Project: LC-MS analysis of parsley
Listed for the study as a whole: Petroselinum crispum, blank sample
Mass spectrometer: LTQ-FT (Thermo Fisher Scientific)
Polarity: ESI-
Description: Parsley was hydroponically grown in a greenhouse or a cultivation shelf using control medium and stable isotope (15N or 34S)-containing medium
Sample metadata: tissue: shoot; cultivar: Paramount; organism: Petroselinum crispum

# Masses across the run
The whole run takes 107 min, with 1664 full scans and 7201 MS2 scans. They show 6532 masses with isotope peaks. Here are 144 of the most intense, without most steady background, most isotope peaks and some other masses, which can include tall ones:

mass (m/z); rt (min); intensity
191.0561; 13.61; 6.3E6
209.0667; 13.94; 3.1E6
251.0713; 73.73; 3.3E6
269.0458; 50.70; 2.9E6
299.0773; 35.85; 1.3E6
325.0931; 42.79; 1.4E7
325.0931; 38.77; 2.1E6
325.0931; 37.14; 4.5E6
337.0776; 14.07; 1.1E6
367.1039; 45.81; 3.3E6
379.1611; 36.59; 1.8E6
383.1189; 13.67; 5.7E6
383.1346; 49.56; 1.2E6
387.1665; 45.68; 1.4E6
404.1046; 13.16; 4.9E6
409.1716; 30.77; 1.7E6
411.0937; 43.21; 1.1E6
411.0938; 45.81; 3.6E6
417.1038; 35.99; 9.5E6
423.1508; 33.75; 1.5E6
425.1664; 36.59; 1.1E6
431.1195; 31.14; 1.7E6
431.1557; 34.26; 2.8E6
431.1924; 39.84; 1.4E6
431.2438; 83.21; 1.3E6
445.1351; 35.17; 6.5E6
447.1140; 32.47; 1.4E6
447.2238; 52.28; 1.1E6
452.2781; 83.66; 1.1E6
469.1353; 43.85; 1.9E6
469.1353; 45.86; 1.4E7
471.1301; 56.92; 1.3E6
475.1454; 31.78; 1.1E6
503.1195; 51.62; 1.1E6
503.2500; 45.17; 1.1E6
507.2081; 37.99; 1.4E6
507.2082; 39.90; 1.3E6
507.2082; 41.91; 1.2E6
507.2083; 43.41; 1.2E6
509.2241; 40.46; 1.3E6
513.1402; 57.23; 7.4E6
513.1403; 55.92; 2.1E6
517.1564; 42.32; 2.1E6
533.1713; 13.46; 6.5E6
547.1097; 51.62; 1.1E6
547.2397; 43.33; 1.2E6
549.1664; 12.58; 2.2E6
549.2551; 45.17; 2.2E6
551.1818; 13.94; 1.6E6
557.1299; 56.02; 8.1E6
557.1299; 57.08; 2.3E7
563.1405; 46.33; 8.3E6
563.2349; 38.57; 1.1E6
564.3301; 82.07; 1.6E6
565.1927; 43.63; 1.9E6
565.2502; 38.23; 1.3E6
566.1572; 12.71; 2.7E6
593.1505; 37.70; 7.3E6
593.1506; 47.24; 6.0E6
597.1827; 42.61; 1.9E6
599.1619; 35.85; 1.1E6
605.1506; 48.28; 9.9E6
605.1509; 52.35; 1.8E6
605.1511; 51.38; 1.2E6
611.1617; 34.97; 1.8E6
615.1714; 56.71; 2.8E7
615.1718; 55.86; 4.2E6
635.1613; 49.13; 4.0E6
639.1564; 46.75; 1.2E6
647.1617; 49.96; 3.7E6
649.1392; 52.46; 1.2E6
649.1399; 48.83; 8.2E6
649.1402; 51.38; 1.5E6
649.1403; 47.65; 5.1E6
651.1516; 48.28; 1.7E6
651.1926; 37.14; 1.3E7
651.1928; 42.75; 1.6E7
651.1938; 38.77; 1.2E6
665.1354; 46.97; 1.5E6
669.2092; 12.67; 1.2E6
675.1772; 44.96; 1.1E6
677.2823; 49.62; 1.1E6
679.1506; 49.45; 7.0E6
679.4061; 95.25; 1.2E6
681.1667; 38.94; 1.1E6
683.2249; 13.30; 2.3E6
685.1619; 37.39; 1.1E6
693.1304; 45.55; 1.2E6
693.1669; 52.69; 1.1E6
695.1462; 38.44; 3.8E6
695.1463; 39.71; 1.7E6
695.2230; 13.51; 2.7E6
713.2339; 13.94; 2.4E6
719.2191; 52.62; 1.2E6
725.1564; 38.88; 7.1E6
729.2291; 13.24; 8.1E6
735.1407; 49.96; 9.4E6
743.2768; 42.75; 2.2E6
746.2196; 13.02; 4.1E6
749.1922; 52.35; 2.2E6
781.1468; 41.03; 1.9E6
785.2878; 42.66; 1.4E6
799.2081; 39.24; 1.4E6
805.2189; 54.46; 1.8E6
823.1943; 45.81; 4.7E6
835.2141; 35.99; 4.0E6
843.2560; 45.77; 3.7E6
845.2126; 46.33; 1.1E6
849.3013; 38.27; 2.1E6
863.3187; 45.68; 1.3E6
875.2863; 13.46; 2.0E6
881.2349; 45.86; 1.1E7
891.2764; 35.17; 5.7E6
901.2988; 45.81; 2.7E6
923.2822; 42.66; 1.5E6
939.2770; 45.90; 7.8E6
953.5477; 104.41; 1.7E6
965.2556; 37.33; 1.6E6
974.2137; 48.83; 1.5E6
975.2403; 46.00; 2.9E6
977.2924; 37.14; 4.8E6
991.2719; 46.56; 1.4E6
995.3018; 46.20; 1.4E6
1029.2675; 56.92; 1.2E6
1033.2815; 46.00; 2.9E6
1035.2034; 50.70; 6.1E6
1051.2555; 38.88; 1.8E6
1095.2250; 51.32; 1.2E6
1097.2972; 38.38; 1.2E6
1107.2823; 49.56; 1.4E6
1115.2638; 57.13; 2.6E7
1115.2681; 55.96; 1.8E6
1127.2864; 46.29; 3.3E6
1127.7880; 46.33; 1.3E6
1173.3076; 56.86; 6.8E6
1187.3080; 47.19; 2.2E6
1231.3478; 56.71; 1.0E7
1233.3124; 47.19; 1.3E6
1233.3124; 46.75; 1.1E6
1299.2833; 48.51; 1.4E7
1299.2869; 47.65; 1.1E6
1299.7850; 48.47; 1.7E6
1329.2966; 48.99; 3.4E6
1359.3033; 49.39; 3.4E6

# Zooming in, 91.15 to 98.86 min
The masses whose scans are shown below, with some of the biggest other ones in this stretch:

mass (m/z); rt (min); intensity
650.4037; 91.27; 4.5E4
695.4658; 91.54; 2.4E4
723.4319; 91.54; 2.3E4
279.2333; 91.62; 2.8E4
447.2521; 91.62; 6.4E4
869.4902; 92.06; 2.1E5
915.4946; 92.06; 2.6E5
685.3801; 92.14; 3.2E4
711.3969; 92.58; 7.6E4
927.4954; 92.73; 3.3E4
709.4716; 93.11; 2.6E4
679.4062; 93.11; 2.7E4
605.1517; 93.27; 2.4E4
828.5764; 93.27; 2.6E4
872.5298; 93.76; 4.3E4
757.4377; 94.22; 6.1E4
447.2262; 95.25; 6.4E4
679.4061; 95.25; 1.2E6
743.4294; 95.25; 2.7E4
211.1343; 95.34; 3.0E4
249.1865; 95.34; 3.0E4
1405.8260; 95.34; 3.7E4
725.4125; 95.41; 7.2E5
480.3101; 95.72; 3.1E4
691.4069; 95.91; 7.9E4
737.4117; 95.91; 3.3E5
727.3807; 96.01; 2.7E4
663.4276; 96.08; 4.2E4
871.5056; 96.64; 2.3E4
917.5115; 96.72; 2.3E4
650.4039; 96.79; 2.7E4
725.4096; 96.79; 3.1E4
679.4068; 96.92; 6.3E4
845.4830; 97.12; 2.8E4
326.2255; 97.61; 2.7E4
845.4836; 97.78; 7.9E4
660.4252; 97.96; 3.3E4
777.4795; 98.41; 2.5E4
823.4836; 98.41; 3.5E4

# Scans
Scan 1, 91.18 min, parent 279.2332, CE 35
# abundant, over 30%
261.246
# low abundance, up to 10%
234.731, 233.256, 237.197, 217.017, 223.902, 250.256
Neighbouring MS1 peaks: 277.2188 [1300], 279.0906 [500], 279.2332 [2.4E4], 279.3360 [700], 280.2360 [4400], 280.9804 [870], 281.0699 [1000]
Ion formula probably C18H31O2-. Some main peaks are unassigned, so the spectrum may be mixed.

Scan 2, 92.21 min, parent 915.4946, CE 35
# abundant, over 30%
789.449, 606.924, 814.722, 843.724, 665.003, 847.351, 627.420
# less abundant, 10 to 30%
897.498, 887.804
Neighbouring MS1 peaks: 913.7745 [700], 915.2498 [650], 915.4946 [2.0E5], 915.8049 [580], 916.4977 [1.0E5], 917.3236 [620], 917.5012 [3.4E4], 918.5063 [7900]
Ion formula probably C46H75O18-. Some main peaks are unassigned, so the spectrum may be mixed.

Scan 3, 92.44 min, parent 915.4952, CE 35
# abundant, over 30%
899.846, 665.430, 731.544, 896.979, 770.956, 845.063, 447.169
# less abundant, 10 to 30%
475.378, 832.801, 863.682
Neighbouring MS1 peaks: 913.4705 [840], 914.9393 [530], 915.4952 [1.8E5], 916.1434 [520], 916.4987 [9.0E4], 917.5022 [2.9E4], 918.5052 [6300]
Ion formula probably C46H75O18-. Some main peaks are unassigned, so the spectrum may be mixed.

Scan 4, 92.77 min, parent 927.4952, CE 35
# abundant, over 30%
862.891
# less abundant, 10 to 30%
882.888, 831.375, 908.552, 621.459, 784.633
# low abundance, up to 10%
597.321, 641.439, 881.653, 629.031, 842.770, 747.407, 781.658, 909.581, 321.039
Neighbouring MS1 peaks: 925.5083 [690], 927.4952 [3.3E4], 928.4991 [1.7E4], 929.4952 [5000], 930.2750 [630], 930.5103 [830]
Ion formula probably C47H75O18-. This scan alone may not settle the call. Some main peaks are unassigned, so the spectrum may be mixed.

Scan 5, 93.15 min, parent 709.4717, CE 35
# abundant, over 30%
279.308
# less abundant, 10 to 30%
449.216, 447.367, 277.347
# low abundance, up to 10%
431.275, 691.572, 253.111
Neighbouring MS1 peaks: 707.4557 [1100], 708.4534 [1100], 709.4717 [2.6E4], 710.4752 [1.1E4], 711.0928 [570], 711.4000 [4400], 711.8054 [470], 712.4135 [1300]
Ion formula probably C40H68O8P-. What was isolated is the M+2 isotope of that ion.

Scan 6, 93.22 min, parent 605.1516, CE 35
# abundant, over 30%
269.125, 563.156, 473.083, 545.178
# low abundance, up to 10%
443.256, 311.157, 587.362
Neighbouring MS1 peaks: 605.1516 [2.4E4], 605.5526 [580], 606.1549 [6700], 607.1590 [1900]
Ion formula probably C28H29O15-. This scan alone may not settle the call. Some main peaks are unassigned, so the spectrum may be mixed.

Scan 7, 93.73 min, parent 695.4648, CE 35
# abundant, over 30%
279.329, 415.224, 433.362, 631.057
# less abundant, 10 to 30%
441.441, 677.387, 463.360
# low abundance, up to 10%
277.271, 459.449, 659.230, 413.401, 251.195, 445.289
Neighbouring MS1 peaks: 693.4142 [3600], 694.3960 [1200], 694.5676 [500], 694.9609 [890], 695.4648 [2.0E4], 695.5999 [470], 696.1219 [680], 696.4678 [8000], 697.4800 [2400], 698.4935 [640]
Ion formula probably C39H68O8P-. Some main peaks are unassigned, so the spectrum may be mixed.

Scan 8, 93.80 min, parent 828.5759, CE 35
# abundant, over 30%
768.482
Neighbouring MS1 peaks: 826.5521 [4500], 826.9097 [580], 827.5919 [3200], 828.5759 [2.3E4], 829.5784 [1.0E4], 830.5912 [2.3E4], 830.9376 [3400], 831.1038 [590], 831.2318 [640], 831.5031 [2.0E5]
Ion formula probably C45H83NO10P-. Some main peaks are unassigned, so the spectrum may be mixed.

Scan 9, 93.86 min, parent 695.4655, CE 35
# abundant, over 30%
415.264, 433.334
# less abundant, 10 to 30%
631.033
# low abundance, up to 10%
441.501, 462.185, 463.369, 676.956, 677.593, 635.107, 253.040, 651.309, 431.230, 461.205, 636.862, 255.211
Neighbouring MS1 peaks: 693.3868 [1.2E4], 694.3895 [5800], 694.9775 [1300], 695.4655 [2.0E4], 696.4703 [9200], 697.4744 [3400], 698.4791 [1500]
Tentative formulas, best first: C41H63N2O7-, score 0.09.

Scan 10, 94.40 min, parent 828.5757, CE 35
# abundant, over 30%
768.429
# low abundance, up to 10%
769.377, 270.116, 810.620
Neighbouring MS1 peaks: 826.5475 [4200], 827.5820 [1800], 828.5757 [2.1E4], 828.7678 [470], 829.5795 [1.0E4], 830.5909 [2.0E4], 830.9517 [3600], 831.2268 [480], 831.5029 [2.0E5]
Ion formula probably C45H83NO10P-. Some main peaks are unassigned, so the spectrum may be mixed.

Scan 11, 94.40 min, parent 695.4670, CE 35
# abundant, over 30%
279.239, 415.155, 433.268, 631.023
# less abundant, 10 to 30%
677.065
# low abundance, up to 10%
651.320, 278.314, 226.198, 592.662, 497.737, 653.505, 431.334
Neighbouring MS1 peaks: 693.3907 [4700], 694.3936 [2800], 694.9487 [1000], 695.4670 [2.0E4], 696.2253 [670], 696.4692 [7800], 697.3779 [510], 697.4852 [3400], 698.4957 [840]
Ion formula probably C39H68O8P-. Some main peaks are unassigned, so the spectrum may be mixed.

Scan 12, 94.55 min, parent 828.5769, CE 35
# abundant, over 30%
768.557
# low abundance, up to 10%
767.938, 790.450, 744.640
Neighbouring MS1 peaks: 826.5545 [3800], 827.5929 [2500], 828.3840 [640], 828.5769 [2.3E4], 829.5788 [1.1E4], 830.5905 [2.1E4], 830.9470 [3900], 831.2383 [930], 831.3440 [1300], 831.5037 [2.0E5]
Likely the lipid PE 38:3 (C43H80NO8P, [M+CH3COO]-). Estimated probability 0.74.
Peak formulas, by exact mass:
- 768.557 C43H79NO8P- (loss of C2H4O2)

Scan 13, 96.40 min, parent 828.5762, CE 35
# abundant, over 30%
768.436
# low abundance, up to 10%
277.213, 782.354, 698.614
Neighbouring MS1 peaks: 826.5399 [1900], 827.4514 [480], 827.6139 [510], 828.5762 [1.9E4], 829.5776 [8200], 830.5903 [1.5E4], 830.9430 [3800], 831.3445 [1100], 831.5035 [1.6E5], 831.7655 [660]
Ion formula probably C45H83NO10P-. Some main peaks are unassigned, so the spectrum may be mixed.

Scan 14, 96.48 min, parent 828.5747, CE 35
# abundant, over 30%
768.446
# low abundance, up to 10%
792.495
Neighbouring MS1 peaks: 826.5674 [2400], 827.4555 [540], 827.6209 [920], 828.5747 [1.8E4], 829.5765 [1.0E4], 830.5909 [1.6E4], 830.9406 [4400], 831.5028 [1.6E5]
Ion formula probably C45H83NO10P-. Some main peaks are unassigned, so the spectrum may be mixed.

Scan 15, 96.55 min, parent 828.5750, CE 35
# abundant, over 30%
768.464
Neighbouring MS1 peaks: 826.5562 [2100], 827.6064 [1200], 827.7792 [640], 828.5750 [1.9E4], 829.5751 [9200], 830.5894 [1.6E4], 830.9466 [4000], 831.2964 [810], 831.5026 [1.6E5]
Ion formula probably C45H83NO10P-. Some main peaks are unassigned, so the spectrum may be mixed.

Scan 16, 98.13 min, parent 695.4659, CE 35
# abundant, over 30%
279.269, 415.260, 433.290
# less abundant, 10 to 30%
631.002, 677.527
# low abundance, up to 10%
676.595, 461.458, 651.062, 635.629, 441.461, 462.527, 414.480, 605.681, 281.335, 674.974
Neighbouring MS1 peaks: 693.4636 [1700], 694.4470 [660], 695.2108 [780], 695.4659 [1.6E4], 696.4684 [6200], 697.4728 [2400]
Ion formula probably C39H68O8P-. This ion alone may not settle the call. Estimated probability 0.53.
Peak formulas, by exact mass:
- 279.269 C19H35O-
- 415.260 C22H40O5P-
- 433.290 C26H42O3P-

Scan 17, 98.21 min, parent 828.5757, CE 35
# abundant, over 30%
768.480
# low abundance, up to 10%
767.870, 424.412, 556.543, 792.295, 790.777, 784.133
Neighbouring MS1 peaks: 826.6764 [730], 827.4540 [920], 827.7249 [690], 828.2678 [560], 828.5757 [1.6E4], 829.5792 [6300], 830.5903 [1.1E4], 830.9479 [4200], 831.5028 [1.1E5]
Ion formula probably C45H83NO10P-. Some main peaks are unassigned, so the spectrum may be mixed.

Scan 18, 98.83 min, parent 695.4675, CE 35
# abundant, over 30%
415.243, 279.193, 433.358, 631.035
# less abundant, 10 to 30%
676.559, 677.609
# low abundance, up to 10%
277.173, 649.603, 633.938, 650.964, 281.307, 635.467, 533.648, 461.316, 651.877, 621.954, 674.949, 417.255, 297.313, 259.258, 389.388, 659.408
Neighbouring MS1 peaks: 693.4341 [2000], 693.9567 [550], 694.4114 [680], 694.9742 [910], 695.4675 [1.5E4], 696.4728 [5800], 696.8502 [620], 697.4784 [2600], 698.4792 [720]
Tentative formulas, best first: C38H69N2O5P2-, score 0.12.

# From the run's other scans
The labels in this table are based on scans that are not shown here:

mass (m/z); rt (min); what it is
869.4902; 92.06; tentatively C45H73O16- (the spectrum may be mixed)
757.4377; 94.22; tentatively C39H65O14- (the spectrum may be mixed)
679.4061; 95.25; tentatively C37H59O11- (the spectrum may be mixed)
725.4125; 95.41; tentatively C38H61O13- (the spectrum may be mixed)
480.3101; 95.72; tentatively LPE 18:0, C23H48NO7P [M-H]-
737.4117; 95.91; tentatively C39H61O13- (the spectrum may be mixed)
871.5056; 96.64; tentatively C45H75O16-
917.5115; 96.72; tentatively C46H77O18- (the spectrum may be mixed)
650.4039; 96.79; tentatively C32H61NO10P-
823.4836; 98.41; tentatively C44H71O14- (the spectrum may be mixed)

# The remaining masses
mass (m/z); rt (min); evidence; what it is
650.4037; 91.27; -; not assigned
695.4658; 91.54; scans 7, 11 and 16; tentatively C39H68O8P- (the spectrum may be mixed)
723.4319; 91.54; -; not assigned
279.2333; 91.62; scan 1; tentatively C18H31O2- (the spectrum may be mixed)
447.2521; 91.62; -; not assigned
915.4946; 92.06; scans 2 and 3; tentatively C46H75O18- (the spectrum may be mixed)
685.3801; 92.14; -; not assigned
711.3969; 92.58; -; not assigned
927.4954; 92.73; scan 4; tentatively C47H75O18- (the spectrum may be mixed)
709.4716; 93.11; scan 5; perhaps an isotope peak of C40H68O8P-
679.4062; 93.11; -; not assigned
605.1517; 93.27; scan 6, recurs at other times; tentatively C28H29O15- (the spectrum may be mixed) (perhaps background, or a peak's tail)
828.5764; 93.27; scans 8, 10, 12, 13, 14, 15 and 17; likely PE 38:3, C43H80NO8P [M+CH3COO]-
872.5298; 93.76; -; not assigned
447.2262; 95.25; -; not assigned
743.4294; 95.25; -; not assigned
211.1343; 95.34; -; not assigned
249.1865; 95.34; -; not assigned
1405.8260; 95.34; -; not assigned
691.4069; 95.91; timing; probably [M-H]- of the molecule that gives 737.4117 (tentatively C38H60O11)
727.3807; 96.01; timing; probably [M+Cl]- of the molecule that gives 737.4117 (tentatively C38H60O11)
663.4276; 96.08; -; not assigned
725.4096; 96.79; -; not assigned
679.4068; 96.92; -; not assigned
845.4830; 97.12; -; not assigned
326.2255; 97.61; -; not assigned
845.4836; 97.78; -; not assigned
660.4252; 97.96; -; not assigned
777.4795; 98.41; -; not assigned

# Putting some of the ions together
- At 95.91 min, 3 masses probably come from one molecule, C38H60O11: 737.4117 [M+HCOO]-, 691.4069 [M-H]- and 727.3807 [M+Cl]-.